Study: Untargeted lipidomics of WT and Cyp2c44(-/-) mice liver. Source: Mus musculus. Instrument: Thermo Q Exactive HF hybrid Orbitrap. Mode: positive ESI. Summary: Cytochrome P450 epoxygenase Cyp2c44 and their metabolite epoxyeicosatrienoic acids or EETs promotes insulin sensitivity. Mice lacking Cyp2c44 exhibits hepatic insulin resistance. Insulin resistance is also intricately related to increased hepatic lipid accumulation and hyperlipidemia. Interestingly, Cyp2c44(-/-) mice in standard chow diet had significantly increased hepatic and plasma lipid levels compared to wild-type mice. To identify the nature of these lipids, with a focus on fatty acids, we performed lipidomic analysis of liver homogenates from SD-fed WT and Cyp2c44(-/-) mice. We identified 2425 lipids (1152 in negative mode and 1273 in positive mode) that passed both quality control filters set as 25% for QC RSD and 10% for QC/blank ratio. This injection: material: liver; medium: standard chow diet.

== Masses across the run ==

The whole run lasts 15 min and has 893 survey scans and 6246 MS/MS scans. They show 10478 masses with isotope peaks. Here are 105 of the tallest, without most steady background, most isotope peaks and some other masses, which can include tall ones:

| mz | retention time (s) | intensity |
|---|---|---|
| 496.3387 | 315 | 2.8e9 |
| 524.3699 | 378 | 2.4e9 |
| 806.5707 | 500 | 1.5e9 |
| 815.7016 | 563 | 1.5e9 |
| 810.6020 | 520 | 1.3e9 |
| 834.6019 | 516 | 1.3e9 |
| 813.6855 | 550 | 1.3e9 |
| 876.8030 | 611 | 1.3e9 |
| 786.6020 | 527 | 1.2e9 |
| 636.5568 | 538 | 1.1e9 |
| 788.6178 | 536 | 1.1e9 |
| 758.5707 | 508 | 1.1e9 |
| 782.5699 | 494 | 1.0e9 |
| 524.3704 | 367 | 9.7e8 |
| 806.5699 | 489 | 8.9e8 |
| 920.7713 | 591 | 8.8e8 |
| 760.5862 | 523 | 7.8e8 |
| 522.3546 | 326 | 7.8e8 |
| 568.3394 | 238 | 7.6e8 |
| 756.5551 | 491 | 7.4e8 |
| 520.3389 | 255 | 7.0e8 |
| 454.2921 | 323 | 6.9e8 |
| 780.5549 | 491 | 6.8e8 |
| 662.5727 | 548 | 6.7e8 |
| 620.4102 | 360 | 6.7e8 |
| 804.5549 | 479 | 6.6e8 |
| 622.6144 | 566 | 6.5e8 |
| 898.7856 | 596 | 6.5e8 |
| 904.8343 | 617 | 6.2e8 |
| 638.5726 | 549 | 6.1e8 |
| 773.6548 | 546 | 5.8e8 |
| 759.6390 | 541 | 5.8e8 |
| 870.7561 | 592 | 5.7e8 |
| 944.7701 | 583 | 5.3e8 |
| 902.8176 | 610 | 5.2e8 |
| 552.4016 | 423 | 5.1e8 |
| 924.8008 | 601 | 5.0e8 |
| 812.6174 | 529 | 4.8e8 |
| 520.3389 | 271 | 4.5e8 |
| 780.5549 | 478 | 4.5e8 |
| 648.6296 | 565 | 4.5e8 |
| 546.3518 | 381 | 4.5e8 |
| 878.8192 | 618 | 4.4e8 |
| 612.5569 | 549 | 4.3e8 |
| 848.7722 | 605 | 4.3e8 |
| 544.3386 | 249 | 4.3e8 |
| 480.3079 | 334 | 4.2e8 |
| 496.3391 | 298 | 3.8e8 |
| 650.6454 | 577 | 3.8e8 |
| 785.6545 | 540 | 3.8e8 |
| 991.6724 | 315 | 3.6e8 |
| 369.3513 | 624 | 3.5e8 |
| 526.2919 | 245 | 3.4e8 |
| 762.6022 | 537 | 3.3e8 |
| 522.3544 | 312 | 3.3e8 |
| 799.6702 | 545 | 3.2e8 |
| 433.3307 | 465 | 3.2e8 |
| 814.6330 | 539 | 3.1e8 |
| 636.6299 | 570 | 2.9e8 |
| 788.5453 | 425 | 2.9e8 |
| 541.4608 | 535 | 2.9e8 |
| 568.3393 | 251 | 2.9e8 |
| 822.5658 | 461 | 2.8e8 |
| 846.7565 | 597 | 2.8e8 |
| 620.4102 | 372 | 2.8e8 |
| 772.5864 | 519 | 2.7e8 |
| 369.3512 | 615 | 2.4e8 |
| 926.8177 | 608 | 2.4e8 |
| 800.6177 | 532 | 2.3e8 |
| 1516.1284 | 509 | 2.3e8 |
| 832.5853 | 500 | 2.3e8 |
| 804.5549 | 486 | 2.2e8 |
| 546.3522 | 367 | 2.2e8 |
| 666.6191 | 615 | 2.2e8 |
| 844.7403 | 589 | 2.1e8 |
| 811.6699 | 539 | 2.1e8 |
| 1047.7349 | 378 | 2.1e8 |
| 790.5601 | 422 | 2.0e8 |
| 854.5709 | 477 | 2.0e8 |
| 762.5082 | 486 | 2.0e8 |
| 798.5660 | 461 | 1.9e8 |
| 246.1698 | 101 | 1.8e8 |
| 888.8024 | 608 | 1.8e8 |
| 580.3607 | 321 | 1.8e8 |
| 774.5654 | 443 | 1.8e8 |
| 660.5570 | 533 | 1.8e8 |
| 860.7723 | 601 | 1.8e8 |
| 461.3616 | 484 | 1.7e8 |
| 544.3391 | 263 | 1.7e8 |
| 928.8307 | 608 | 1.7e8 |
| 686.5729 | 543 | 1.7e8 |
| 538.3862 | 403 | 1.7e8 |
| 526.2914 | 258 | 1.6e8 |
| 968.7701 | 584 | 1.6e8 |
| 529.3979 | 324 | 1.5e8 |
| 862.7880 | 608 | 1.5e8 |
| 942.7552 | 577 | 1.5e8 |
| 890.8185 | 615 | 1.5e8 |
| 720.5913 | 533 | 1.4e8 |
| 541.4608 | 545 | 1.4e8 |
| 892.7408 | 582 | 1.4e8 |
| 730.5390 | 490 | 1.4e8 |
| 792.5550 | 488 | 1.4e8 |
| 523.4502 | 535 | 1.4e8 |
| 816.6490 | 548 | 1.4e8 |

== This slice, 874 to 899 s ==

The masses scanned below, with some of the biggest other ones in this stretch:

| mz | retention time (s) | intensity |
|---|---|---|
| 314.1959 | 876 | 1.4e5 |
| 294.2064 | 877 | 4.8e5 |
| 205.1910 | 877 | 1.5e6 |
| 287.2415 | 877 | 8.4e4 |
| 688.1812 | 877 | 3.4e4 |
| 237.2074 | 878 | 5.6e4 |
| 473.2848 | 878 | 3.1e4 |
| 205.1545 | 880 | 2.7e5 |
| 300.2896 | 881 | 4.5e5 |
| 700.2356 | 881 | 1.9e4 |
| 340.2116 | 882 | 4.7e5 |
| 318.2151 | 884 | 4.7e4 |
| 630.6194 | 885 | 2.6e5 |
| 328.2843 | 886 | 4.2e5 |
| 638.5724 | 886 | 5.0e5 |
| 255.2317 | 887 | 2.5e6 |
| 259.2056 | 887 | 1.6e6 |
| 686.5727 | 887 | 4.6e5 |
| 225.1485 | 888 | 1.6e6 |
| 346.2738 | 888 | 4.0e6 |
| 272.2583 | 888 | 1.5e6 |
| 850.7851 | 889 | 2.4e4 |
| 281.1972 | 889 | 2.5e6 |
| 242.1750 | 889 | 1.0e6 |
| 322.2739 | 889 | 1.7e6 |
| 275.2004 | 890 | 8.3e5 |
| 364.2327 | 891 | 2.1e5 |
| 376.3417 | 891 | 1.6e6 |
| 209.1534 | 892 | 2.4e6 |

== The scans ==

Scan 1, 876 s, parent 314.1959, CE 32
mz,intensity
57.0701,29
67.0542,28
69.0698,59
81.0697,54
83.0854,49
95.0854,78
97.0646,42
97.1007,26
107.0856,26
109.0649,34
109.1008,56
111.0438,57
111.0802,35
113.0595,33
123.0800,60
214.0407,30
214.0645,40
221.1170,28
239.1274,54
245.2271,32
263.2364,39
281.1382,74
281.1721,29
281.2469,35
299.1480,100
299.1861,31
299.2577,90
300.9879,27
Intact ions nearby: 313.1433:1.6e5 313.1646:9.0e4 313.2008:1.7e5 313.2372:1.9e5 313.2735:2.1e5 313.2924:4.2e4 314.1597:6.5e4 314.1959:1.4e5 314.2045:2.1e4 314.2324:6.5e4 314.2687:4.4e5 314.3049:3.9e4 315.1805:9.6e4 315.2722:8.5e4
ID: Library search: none. No confident formula. Fragments with one fitting formula: 109.1008 C8H13+, 107.0856 C8H11+, 97.1007 C7H13+, 95.0854 C7H11+, 83.0854 C6H11+, 81.0697 C6H9+, 69.0698 C5H9+, 67.0542 C5H7+, 57.0701 C4H9+. The spectrum may be mixed.

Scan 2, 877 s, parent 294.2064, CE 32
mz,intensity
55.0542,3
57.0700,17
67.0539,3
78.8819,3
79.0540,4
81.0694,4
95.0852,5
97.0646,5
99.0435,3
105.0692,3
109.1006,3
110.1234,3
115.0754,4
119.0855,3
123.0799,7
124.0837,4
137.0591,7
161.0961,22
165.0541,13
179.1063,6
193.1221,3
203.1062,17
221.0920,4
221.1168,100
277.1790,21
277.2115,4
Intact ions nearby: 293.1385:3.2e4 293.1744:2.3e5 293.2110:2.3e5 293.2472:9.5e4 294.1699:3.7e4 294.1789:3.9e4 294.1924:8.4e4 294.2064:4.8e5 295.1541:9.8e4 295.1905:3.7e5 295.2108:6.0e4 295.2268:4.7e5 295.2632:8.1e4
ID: The ion is C17H28NO3+.
Peaks: m/z 277.1790 C17H25O3+ loss of NH3; m/z 221.1168 C13H17O3+ loss of C4H11N; m/z 179.1063 C11H15O2+ loss of C6H13NO; m/z 165.0541 C9H9O3+ loss of C8H19N; m/z 161.0961 C11H13O+ loss of C6H15NO2; m/z 137.0591 C8H9O2+ loss of C9H19NO; m/z 97.0646 C6H9O+ loss of C11H19NO2; m/z 95.0852 C7H11+ loss of C10H17NO3; m/z 81.0694 C6H9+; m/z 57.0700 C4H9+

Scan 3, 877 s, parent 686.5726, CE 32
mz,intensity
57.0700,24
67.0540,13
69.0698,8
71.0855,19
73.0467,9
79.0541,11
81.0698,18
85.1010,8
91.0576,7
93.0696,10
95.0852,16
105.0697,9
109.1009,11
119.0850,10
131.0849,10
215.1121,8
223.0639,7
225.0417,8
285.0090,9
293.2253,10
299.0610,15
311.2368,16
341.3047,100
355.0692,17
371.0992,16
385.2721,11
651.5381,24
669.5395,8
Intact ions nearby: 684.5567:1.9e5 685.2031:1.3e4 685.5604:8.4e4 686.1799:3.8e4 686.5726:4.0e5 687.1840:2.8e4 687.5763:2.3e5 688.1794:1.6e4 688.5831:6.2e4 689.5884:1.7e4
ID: Lipid: DG 18:0_22:6 (C43H72O5, [M+NH4]+).
Peaks: m/z 669.5395 C43H73O5+ loss of NH3; m/z 651.5381 C43H71O4+ loss of H2O + NH3; m/z 385.2721 C25H37O3+; m/z 341.3047 C21H41O3+; m/z 311.2368 C22H31O+; m/z 293.2253 C22H29+; m/z 131.0849 C10H11+; m/z 119.0850 C9H11+; m/z 109.1009 C8H13+; m/z 105.0697 C8H9+; m/z 95.0852 C7H11+; m/z 93.0696 C7H9+; m/z 85.1010 C6H13+; m/z 81.0698 C6H9+; m/z 79.0541 C6H7+; m/z 71.0855 C5H11+; m/z 69.0698 C5H9+; m/z 67.0540 C5H7+; m/z 57.0700 C4H9+

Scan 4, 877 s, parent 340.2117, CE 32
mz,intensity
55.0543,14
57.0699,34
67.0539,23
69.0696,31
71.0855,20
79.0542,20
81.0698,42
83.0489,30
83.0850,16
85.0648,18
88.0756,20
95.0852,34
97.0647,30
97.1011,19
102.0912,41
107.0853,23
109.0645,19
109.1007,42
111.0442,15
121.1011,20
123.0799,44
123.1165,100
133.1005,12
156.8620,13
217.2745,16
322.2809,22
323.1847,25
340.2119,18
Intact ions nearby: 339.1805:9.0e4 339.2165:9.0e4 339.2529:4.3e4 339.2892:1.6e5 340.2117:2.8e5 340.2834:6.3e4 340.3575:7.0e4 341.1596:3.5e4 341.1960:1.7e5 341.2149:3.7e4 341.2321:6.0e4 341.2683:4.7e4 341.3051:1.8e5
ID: Ion formula probably C18H30NO5+.
Peaks: m/z 340.2119 precursor; m/z 323.1847 C18H27O5+ loss of NH3; m/z 133.1005 C10H13+; m/z 111.0442 C6H7O2+; m/z 109.1007 C8H13+; m/z 109.0645 C7H9O+; m/z 107.0853 C8H11+; m/z 97.1011 C7H13+; m/z 97.0647 C6H9O+; m/z 95.0852 C7H11+; m/z 85.0648 C5H9O+; m/z 83.0850 C6H11+; m/z 83.0489 C5H7O+; m/z 81.0698 C6H9+; m/z 79.0542 C6H7+; m/z 71.0855 C5H11+; m/z 69.0696 C5H9+; m/z 67.0539 C5H7+; m/z 57.0699 C4H9+; m/z 55.0543 C4H7+

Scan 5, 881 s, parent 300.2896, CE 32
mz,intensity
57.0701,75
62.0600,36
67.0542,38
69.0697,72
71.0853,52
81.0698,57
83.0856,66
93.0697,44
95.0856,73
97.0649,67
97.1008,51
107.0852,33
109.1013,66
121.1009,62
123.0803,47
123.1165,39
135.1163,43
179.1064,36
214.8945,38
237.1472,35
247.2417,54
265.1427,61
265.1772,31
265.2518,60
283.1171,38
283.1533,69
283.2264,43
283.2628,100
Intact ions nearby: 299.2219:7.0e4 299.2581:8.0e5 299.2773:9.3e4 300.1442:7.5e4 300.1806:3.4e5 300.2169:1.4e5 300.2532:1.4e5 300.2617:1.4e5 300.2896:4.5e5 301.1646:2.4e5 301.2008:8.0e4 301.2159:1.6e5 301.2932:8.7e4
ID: The ion is C18H38NO2+.
Peaks: m/z 283.2628 C18H35O2+ loss of NH3; m/z 265.2518 C18H33O+ loss of H2O + NH3; m/z 247.2417 C18H31+ loss of 2 H2O + NH3; m/z 135.1163 C10H15+; m/z 109.1013 C8H13+; m/z 107.0852 C8H11+; m/z 97.1008 C7H13+; m/z 97.0649 C6H9O+; m/z 95.0856 C7H11+; m/z 93.0697 C7H9+; m/z 83.0856 C6H11+; m/z 81.0698 C6H9+; m/z 71.0853 C5H11+; m/z 69.0697 C5H9+; m/z 67.0542 C5H7+; m/z 57.0701 C4H9+

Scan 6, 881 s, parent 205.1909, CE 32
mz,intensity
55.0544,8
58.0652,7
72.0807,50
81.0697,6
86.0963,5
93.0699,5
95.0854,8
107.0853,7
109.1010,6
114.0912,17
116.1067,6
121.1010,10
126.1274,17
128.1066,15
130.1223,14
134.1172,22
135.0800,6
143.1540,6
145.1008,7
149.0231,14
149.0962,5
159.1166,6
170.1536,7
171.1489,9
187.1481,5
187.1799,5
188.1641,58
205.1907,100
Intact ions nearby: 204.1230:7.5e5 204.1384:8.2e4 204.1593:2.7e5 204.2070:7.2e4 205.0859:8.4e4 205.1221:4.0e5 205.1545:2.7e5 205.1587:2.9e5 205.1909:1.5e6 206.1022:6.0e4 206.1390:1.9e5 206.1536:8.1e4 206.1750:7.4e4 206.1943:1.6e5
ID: C10H25N2O2+; most likely C10H24N2O2 as [M+H]+. No structure assigned. Class: Organonitrogen compounds.
Peaks: m/z 205.1907 precursor; m/z 188.1641 C10H22NO2+ loss of NH3; m/z 187.1799 C10H23N2O+ loss of H2O; m/z 171.1489 C9H19N2O+; m/z 170.1536 C10H20NO+ loss of H2O + NH3; m/z 143.1540 C8H19N2+ loss of C2H6O2; m/z 134.1172 C6H16NO2+ loss of C4H9N; m/z 130.1223 C7H16NO+ loss of C3H9NO; m/z 128.1066 C7H14NO+; m/z 126.1274 C8H16N+; m/z 116.1067 C6H14NO+ loss of C4H11NO; m/z 109.1010 C8H13+; m/z 107.0853 C8H11+; m/z 95.0854 C7H11+; m/z 93.0699 C7H9+; m/z 86.0963 C5H12N+ loss of C5H13NO2; m/z 81.0697 C6H9+; m/z 72.0807 C4H10N+ loss of C6H15NO2; m/z 58.0652 C3H8N+ loss of C7H17NO2; m/z 55.0544 C4H7+

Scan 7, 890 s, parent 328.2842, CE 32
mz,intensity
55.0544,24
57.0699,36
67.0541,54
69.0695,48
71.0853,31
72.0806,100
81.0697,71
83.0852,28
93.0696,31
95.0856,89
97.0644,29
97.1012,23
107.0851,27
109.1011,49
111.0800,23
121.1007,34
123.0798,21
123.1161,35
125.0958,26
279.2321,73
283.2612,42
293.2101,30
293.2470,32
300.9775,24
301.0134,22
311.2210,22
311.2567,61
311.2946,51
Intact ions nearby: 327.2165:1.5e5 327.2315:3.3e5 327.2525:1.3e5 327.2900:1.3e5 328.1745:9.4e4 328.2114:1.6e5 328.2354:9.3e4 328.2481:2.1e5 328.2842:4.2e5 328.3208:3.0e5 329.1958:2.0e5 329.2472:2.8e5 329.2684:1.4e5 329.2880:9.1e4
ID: The ion is C19H38NO3+.
Peaks: m/z 311.2567 C19H35O3+ loss of NH3; m/z 293.2470 C19H33O2+ loss of H2O + NH3; m/z 283.2612 C18H35O2+ loss of CH3NO; m/z 279.2321 C18H31O2+; m/z 125.0958 C8H13O+; m/z 111.0800 C7H11O+; m/z 109.1011 C8H13+; m/z 107.0851 C8H11+; m/z 97.1012 C7H13+; m/z 97.0644 C6H9O+; m/z 95.0856 C7H11+; m/z 93.0696 C7H9+; m/z 83.0852 C6H11+; m/z 81.0697 C6H9+; m/z 71.0853 C5H11+; m/z 69.0695 C5H9+; m/z 67.0541 C5H7+; m/z 57.0699 C4H9+; m/z 55.0544 C4H7+

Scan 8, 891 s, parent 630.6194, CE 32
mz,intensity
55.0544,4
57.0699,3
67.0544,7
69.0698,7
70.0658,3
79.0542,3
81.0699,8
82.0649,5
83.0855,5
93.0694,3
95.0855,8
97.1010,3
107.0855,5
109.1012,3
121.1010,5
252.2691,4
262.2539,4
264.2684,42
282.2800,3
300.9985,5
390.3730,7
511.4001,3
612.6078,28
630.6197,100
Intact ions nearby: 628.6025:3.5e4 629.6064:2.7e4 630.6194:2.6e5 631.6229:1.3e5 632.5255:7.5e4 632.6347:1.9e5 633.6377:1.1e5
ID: The fragments point to ceramide: Cer 18:1;O2/24:1, C42H81NO3, [M+H-H2O]+.
Peaks: m/z 630.6197 precursor; m/z 612.6078 C42H78NO+ loss of H2O; m/z 390.3730 C26H48NO+; m/z 282.2800 C18H36NO+; m/z 264.2684 C18H34N+; m/z 262.2539 C18H32N+; m/z 252.2691 C17H34N+; m/z 109.1012 C8H13+; m/z 107.0855 C8H11+; m/z 97.1010 C7H13+; m/z 95.0855 C7H11+; m/z 93.0694 C7H9+; m/z 83.0855 C6H11+; m/z 82.0649 C5H8N+; m/z 81.0699 C6H9+; m/z 79.0542 C6H7+; m/z 70.0658 C4H8N+; m/z 69.0698 C5H9+; m/z 67.0544 C5H7+; m/z 57.0699 C4H9+; m/z 55.0544 C4H7+

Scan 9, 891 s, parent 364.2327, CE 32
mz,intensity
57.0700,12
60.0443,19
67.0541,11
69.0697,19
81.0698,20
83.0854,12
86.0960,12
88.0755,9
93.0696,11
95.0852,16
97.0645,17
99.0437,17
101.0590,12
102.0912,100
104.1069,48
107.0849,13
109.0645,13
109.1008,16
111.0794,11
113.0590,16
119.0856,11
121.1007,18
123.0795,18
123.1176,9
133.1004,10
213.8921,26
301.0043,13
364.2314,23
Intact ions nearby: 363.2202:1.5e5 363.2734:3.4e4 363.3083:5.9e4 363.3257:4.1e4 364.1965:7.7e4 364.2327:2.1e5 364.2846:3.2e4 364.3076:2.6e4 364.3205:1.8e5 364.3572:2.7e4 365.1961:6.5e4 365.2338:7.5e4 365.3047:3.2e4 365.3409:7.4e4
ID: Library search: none. Ranked ion formulas (unconfirmed): C17H34NO7+, score 0.68. Assuming C17H34NO7+: fragment formulas: 133.1004 C10H13+, 119.0856 C9H11+, 113.0590 C6H9O2+, 111.0794 C7H11O+, 109.1008 C8H13+, 109.0645 C7H9O+, 107.0849 C8H11+, 101.0590 C5H9O2+, 99.0437 C5H7O2+, 97.0645 C6H9O+, 95.0852 C7H11+, 93.0696 C7H9+, 83.0854 C6H11+, 81.0698 C6H9+, 69.0697 C5H9+, 67.0541 C5H7+, 57.0700 C4H9+. The spectrum may be mixed.

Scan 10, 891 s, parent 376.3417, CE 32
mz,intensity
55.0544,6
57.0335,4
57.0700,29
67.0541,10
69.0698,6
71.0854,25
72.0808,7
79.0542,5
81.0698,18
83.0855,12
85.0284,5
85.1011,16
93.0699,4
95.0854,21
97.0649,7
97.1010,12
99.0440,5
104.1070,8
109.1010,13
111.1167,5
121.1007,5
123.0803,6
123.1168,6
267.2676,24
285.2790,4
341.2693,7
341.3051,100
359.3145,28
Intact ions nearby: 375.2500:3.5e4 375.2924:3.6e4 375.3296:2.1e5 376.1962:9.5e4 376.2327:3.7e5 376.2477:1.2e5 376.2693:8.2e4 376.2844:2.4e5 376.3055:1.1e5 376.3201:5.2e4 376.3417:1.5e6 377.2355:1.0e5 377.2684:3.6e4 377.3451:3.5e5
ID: The ion is C21H46NO4+.
Peaks: m/z 359.3145 C21H43O4+ loss of NH3; m/z 341.3051 C21H41O3+ loss of H2O + NH3; m/z 267.2676 C18H35O+; m/z 111.1167 C8H15+; m/z 109.1010 C8H13+; m/z 99.0440 C5H7O2+; m/z 97.1010 C7H13+; m/z 97.0649 C6H9O+; m/z 95.0854 C7H11+; m/z 93.0699 C7H9+; m/z 85.1011 C6H13+; m/z 85.0284 C4H5O2+; m/z 83.0855 C6H11+; m/z 81.0698 C6H9+; m/z 79.0542 C6H7+; m/z 71.0854 C5H11+; m/z 69.0698 C5H9+; m/z 67.0541 C5H7+; m/z 57.0700 C4H9+; m/z 57.0335 C3H5O+; m/z 55.0544 C4H7+

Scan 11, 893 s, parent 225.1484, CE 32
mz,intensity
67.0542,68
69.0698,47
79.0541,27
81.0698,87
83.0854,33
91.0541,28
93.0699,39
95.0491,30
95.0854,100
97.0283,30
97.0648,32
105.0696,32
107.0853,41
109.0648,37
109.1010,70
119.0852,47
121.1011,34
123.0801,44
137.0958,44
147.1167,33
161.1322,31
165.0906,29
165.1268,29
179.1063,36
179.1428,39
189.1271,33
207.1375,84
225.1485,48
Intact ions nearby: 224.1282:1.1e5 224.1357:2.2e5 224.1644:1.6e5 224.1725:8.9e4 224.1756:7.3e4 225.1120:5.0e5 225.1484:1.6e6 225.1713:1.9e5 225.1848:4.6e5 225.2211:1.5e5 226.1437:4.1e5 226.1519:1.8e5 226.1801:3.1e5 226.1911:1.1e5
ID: The ion is C13H21O3+.
Peaks: m/z 225.1485 precursor; m/z 207.1375 C13H19O2+ loss of H2O; m/z 189.1271 C13H17O+ loss of 2 H2O; m/z 179.1428 C12H19O+ loss of CH2O2; m/z 179.1063 C11H15O2+ loss of C2H6O; m/z 165.1268 C11H17O+ loss of C2H4O2; m/z 165.0906 C10H13O2+ loss of C3H8O; m/z 161.1322 C12H17+ loss of CH2O2 + H2O; m/z 147.1167 C11H15+ loss of C2H6O3; m/z 137.0958 C9H13O+ loss of C4H8O2; m/z 119.0852 C9H11+ loss of C4H10O3; m/z 109.1010 C8H13+ loss of C5H8O3; m/z 109.0648 C7H9O+ loss of C6H12O2; m/z 107.0853 C8H11+ loss of C5H10O3; m/z 105.0696 C8H9+ loss of C5H12O3; m/z 97.0648 C6H9O+ loss of C7H12O2; m/z 97.0283 C5H5O2+ loss of C8H16O; m/z 95.0854 C7H11+ loss of C6H10O3; m/z 95.0491 C6H7O+ loss of C7H14O2; m/z 93.0699 C7H9+ loss of C6H12O3; m/z 91.0541 C7H7+ loss of C6H14O3; m/z 83.0854 C6H11+ loss of C7H10O3; m/z 81.0698 C6H9+ loss of C7H12O3; m/z 79.0541 C6H7+ loss of C7H14O3; m/z 69.0698 C5H9+ loss of C8H12O3; m/z 67.0542 C5H7+ loss of C8H14O3

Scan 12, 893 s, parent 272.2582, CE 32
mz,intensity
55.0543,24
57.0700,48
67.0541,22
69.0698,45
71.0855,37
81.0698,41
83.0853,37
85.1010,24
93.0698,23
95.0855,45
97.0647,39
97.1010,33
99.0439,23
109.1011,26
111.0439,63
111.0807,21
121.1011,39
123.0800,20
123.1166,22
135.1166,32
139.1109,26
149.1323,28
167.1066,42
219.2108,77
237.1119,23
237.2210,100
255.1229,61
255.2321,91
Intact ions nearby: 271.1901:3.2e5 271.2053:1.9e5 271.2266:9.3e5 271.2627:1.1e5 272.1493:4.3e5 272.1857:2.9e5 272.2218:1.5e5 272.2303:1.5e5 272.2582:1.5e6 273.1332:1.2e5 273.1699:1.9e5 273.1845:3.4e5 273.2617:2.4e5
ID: The ion is C16H34NO2+.
Peaks: m/z 255.2321 C16H31O2+ loss of NH3; m/z 237.2210 C16H29O+ loss of H2O + NH3; m/z 219.2108 C16H27+ loss of 2 H2O + NH3; m/z 149.1323 C11H17+; m/z 139.1109 C9H15O+; m/z 135.1166 C10H15+; m/z 111.0807 C7H11O+; m/z 109.1011 C8H13+; m/z 99.0439 C5H7O2+; m/z 97.1010 C7H13+ loss of C9H21NO2; m/z 97.0647 C6H9O+; m/z 95.0855 C7H11+; m/z 93.0698 C7H9+; m/z 85.1010 C6H13+ loss of C10H21NO2; m/z 83.0853 C6H11+ loss of C10H23NO2; m/z 81.0698 C6H9+; m/z 71.0855 C5H11+; m/z 69.0698 C5H9+; m/z 67.0541 C5H7+; m/z 57.0700 C4H9+; m/z 55.0543 C4H7+

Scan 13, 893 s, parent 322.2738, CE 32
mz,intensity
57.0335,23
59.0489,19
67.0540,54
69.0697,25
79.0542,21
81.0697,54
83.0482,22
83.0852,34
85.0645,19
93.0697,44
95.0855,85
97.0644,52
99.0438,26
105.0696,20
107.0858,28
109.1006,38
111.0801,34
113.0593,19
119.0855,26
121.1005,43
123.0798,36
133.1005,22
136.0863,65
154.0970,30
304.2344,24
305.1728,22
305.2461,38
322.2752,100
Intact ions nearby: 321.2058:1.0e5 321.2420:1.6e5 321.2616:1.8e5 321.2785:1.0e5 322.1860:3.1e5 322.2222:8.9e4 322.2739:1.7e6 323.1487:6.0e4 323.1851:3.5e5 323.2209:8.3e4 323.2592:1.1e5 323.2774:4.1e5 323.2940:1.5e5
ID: The ion is C20H36NO2+.
Peaks: m/z 322.2752 precursor; m/z 305.2461 C20H33O2+ loss of NH3; m/z 133.1005 C10H13+ loss of C10H23NO2; m/z 119.0855 C9H11+; m/z 113.0593 C6H9O2+; m/z 111.0801 C7H11O+; m/z 109.1006 C8H13+; m/z 107.0858 C8H11+; m/z 105.0696 C8H9+; m/z 99.0438 C5H7O2+; m/z 97.0644 C6H9O+; m/z 95.0855 C7H11+; m/z 93.0697 C7H9+; m/z 85.0645 C5H9O+; m/z 83.0852 C6H11+; m/z 83.0482 C5H7O+; m/z 81.0697 C6H9+; m/z 79.0542 C6H7+; m/z 69.0697 C5H9+; m/z 67.0540 C5H7+; m/z 59.0489 C3H7O+; m/z 57.0335 C3H5O+

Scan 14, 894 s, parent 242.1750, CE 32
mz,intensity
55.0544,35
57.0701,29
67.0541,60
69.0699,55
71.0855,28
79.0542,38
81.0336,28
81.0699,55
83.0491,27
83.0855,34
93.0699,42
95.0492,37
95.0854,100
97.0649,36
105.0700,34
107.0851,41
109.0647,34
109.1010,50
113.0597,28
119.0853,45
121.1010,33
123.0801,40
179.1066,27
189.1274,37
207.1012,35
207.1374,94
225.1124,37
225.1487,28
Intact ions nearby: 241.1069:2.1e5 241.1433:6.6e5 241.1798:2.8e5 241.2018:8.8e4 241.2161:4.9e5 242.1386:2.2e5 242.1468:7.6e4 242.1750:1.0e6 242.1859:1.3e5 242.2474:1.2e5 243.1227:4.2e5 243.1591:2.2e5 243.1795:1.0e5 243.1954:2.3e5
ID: C13H24NO3+; most likely C13H20O3 as [M+NH4]+. No structure assigned.
Peaks: m/z 225.1487 C13H21O3+ loss of NH3; m/z 207.1374 C13H19O2+ loss of H2O + NH3; m/z 189.1274 C13H17O+ loss of 2 H2O + NH3; m/z 179.1066 C11H15O2+; m/z 119.0853 C9H11+; m/z 113.0597 C6H9O2+ loss of C7H15NO; m/z 109.1010 C8H13+ loss of C5H11NO3; m/z 109.0647 C7H9O+ loss of C6H15NO2; m/z 107.0851 C8H11+ loss of C5H13NO3; m/z 105.0700 C8H9+; m/z 97.0649 C6H9O+ loss of C7H15NO2; m/z 95.0854 C7H11+ loss of C6H13NO3; m/z 95.0492 C6H7O+ loss of C7H17NO2; m/z 93.0699 C7H9+ loss of C6H15NO3; m/z 83.0855 C6H11+ loss of C7H13NO3; m/z 83.0491 C5H7O+ loss of C8H17NO2; m/z 81.0699 C6H9+ loss of C7H15NO3; m/z 81.0336 C5H5O+ loss of C8H19NO2; m/z 79.0542 C6H7+ loss of C7H17NO3; m/z 71.0855 C5H11+ loss of C8H13NO3; m/z 69.0699 C5H9+ loss of C8H15NO3; m/z 67.0541 C5H7+ loss of C8H17NO3; m/z 57.0701 C4H9+ loss of C9H15NO3; m/z 55.0544 C4H7+ loss of C9H17NO3

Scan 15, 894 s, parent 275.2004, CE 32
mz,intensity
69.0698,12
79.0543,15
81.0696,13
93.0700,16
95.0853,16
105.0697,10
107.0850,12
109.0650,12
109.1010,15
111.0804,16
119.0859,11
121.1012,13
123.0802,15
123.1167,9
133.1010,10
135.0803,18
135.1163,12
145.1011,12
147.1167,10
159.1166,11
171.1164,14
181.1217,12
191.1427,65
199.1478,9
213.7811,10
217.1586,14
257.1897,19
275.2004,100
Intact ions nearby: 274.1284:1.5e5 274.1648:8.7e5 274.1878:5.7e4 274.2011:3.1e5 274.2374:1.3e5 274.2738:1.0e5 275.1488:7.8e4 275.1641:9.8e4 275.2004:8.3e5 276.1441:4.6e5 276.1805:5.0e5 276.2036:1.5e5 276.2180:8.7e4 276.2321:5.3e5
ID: The ion is C18H27O2+.
Peaks: m/z 275.2004 precursor; m/z 257.1897 C18H25O+ loss of H2O; m/z 217.1586 C15H21O+ loss of C3H6O; m/z 199.1478 C15H19+ loss of C3H8O2; m/z 191.1427 C13H19O+ loss of C5H8O; m/z 181.1217 C11H17O2+ loss of C7H10; m/z 171.1164 C13H15+ loss of C5H12O2; m/z 159.1166 C12H15+ loss of C6H12O2; m/z 147.1167 C11H15+ loss of C7H12O2; m/z 145.1011 C11H13+ loss of C7H14O2; m/z 135.1163 C10H15+ loss of C8H12O2; m/z 135.0803 C9H11O+ loss of C9H16O; m/z 133.1010 C10H13+ loss of C8H14O2; m/z 119.0859 C9H11+ loss of C9H16O2; m/z 111.0804 C7H11O+ loss of C11H16O; m/z 109.1010 C8H13+ loss of C10H14O2; m/z 109.0650 C7H9O+ loss of C11H18O; m/z 107.0850 C8H11+ loss of C10H16O2; m/z 105.0697 C8H9+ loss of C10H18O2; m/z 95.0853 C7H11+ loss of C11H16O2; m/z 93.0700 C7H9+ loss of C11H18O2; m/z 81.0696 C6H9+ loss of C12H18O2; m/z 79.0543 C6H7+ loss of C12H20O2; m/z 69.0698 C5H9+

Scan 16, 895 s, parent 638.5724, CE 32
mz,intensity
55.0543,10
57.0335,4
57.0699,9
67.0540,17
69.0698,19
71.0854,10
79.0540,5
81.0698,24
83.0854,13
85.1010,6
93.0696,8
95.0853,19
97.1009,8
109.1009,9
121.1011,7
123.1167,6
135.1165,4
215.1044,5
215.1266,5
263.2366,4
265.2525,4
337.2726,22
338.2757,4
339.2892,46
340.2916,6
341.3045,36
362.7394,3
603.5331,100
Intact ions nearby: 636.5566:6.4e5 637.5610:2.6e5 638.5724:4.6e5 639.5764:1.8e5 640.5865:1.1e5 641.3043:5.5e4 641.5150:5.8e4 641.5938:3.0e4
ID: Lipid: DG 36:2 (C39H72O5, [M+NH4]+). Only the total of carbons and double bonds is known.
Peaks: m/z 603.5331 C39H71O4+ loss of H2O + NH3; m/z 341.3045 C21H41O3+; m/z 339.2892 C21H39O3+; m/z 337.2726 C21H37O3+; m/z 215.1266 C11H19O4+; m/z 135.1165 C10H15+; m/z 109.1009 C8H13+; m/z 97.1009 C7H13+; m/z 95.0853 C7H11+; m/z 93.0696 C7H9+; m/z 85.1010 C6H13+; m/z 83.0854 C6H11+; m/z 81.0698 C6H9+; m/z 79.0540 C6H7+; m/z 71.0854 C5H11+; m/z 69.0698 C5H9+; m/z 67.0540 C5H7+; m/z 57.0699 C4H9+; m/z 57.0335 C3H5O+; m/z 55.0543 C4H7+

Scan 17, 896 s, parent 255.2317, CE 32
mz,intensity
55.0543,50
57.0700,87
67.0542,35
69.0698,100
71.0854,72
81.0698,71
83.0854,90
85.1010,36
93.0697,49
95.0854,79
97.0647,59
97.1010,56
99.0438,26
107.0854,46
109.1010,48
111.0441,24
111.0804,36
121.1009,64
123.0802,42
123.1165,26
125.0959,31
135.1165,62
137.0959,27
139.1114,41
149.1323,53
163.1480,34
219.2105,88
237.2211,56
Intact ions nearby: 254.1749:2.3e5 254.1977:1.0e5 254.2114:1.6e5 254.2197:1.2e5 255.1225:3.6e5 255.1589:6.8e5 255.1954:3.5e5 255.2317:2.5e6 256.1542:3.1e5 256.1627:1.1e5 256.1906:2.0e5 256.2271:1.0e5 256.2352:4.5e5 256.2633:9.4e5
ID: The ion is C16H31O2+. Class: Fatty Acyls.
Peaks: m/z 237.2211 C16H29O+ loss of H2O; m/z 219.2105 C16H27+ loss of 2 H2O; m/z 139.1114 C9H15O+ loss of C7H16O; m/z 137.0959 C9H13O+; m/z 135.1165 C10H15+; m/z 125.0959 C8H13O+ loss of C8H18O; m/z 111.0804 C7H11O+ loss of C9H20O; m/z 109.1010 C8H13+ loss of C8H18O2; m/z 107.0854 C8H11+; m/z 99.0438 C5H7O2+ loss of C11H24; m/z 97.1010 C7H13+ loss of C9H18O2; m/z 97.0647 C6H9O+ loss of C10H22O; m/z 95.0854 C7H11+ loss of C9H20O2; m/z 93.0697 C7H9+; m/z 85.1010 C6H13+ loss of C10H18O2; m/z 83.0854 C6H11+ loss of C10H20O2; m/z 81.0698 C6H9+ loss of C10H22O2; m/z 71.0854 C5H11+ loss of C11H20O2; m/z 69.0698 C5H9+ loss of C11H22O2; m/z 67.0542 C5H7+ loss of C11H24O2; m/z 57.0700 C4H9+ loss of C12H22O2; m/z 55.0543 C4H7+

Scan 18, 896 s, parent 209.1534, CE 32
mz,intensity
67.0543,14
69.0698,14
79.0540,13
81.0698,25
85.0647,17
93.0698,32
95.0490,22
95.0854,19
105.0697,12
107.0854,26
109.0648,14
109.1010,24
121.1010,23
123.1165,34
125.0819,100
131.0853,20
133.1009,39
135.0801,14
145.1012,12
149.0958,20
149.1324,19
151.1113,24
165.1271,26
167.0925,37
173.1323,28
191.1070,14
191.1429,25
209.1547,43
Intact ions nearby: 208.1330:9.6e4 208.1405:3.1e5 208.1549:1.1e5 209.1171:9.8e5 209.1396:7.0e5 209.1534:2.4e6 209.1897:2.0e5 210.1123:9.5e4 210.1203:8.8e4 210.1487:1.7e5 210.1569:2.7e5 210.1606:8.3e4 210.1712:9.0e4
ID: The ion is C13H21O2+.
Peaks: m/z 209.1547 precursor; m/z 191.1429 C13H19O+ loss of H2O; m/z 173.1323 C13H17+ loss of 2 H2O; m/z 165.1271 C11H17O+ loss of C2H4O; m/z 151.1113 C10H15O+ loss of C3H6O; m/z 149.1324 C11H17+ loss of C2H4O2; m/z 149.0958 C10H13O+ loss of C3H8O; m/z 145.1012 C11H13+; m/z 135.0801 C9H11O+ loss of C4H10O; m/z 133.1009 C10H13+ loss of C3H8O2; m/z 131.0853 C10H11+; m/z 109.1010 C8H13+ loss of C5H8O2; m/z 109.0648 C7H9O+ loss of C6H12O; m/z 107.0854 C8H11+ loss of C5H10O2; m/z 105.0697 C8H9+ loss of C5H12O2; m/z 95.0854 C7H11+ loss of C6H10O2; m/z 95.0490 C6H7O+ loss of C7H14O; m/z 93.0698 C7H9+ loss of C6H12O2; m/z 85.0647 C5H9O+ loss of C8H12O; m/z 81.0698 C6H9+ loss of C7H12O2; m/z 79.0540 C6H7+ loss of C7H14O2; m/z 69.0698 C5H9+ loss of C8H12O2; m/z 67.0543 C5H7+ loss of C8H14O2

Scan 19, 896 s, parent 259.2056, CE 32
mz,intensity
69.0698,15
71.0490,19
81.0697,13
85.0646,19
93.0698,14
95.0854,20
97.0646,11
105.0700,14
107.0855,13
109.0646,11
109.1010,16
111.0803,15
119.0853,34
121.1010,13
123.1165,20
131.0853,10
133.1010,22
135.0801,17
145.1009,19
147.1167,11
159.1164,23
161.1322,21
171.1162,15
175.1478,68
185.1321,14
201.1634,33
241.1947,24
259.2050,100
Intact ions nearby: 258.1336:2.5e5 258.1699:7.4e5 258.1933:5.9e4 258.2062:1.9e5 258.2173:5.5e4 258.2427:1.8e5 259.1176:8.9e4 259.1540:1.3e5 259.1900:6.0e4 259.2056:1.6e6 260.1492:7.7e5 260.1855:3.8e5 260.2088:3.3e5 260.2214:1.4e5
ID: The ion is C18H27O+.
Peaks: m/z 259.2050 precursor; m/z 241.1947 C18H25+ loss of H2O; m/z 201.1634 C15H21+ loss of C3H6O; m/z 185.1321 C14H17+ loss of C4H10O; m/z 175.1478 C13H19+ loss of C5H8O; m/z 171.1162 C13H15+ loss of C5H12O; m/z 161.1322 C12H17+ loss of C6H10O; m/z 159.1164 C12H15+ loss of C6H12O; m/z 147.1167 C11H15+ loss of C7H12O; m/z 145.1009 C11H13+ loss of C7H14O; m/z 135.0801 C9H11O+ loss of C9H16; m/z 133.1010 C10H13+ loss of C8H14O; m/z 131.0853 C10H11+ loss of C8H16O; m/z 119.0853 C9H11+ loss of C9H16O; m/z 111.0803 C7H11O+ loss of C11H16; m/z 109.1010 C8H13+ loss of C10H14O; m/z 109.0646 C7H9O+ loss of C11H18; m/z 107.0855 C8H11+ loss of C10H16O; m/z 105.0700 C8H9+ loss of C10H18O; m/z 97.0646 C6H9O+ loss of C12H18; m/z 95.0854 C7H11+ loss of C11H16O; m/z 93.0698 C7H9+ loss of C11H18O; m/z 85.0646 C5H9O+ loss of C13H18; m/z 81.0697 C6H9+ loss of C12H18O; m/z 71.0490 C4H7O+ loss of C14H20; m/z 69.0698 C5H9+ loss of C13H18O

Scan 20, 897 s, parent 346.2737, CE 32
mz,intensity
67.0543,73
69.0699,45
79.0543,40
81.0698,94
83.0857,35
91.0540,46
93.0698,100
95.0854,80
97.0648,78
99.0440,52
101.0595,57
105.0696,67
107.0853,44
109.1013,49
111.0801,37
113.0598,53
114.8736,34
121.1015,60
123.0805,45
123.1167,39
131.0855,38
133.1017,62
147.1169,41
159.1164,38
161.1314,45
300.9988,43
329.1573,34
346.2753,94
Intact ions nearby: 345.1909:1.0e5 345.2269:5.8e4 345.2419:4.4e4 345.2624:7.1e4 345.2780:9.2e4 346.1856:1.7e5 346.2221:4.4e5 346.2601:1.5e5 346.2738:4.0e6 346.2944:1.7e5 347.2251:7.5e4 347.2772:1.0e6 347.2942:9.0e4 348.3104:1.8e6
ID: The ion is C22H36NO2+.
Peaks: m/z 346.2753 precursor; m/z 161.1314 C12H17+ loss of C10H19NO2; m/z 159.1164 C12H15+ loss of C10H21NO2; m/z 147.1169 C11H15+ loss of C11H21NO2; m/z 133.1017 C10H13+; m/z 131.0855 C10H11+; m/z 113.0598 C6H9O2+; m/z 111.0801 C7H11O+; m/z 109.1013 C8H13+; m/z 107.0853 C8H11+; m/z 105.0696 C8H9+; m/z 101.0595 C5H9O2+; m/z 99.0440 C5H7O2+; m/z 97.0648 C6H9O+; m/z 95.0854 C7H11+; m/z 93.0698 C7H9+; m/z 91.0540 C7H7+; m/z 83.0857 C6H11+; m/z 81.0698 C6H9+; m/z 79.0543 C6H7+; m/z 69.0699 C5H9+; m/z 67.0543 C5H7+

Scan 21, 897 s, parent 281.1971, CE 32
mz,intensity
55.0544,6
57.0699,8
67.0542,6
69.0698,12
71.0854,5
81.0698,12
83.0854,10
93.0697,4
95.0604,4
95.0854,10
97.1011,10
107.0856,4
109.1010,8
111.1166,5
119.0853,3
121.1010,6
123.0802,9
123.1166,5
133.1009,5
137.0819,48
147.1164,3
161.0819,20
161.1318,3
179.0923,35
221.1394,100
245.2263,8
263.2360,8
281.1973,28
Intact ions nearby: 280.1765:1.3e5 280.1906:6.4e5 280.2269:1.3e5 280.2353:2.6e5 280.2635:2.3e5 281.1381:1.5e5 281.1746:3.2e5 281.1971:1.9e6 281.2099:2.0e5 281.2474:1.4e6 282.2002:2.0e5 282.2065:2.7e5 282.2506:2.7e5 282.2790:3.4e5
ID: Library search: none. Ranked ion formulas (unconfirmed): C14H25N4O2+, score 0.27. Fragments with one fitting formula: 133.1009 C10H13+, 109.1010 C8H13+, 97.1011 C7H13+, 95.0854 C7H11+, 83.0854 C6H11+, 81.0698 C6H9+, 69.0698 C5H9+, 67.0542 C5H7+, 57.0699 C4H9+, 55.0544 C4H7+. The spectrum may be mixed.

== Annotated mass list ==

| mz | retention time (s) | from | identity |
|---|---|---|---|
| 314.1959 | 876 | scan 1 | not assigned |
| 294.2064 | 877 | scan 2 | C17H28NO3+ |
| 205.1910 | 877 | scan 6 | probably C10H24N2O2 [M+H]+ |
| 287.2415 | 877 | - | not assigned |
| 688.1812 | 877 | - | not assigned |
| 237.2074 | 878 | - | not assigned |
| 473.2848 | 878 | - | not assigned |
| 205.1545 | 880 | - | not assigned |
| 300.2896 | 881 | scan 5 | C18H38NO2+ |
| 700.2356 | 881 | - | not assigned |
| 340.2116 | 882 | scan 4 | tentatively C18H30NO5+ |
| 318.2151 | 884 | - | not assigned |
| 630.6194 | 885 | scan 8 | Cer 18:1;O2/24:1, C42H81NO3 [M+H-H2O]+ |
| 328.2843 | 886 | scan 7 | C19H38NO3+ |
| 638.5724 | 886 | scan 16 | DG 36:2, C39H72O5 [M+NH4]+ |
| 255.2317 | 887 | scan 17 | C16H31O2+ |
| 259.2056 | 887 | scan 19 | C18H27O+ |
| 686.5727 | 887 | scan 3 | DG 18:0_22:6, C43H72O5 [M+NH4]+ |
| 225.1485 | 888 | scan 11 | C13H21O3+ |
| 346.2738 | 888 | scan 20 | C22H36NO2+ |
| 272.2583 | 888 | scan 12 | C16H34NO2+ |
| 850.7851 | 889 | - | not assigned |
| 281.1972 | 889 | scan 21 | not assigned |
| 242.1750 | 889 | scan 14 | probably C13H20O3 [M+NH4]+ |
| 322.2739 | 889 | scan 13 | C20H36NO2+ |
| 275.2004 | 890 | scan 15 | C18H27O2+ |
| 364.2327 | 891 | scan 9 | not assigned |
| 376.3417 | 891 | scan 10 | C21H46NO4+ |
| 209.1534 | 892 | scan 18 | C13H21O2+ |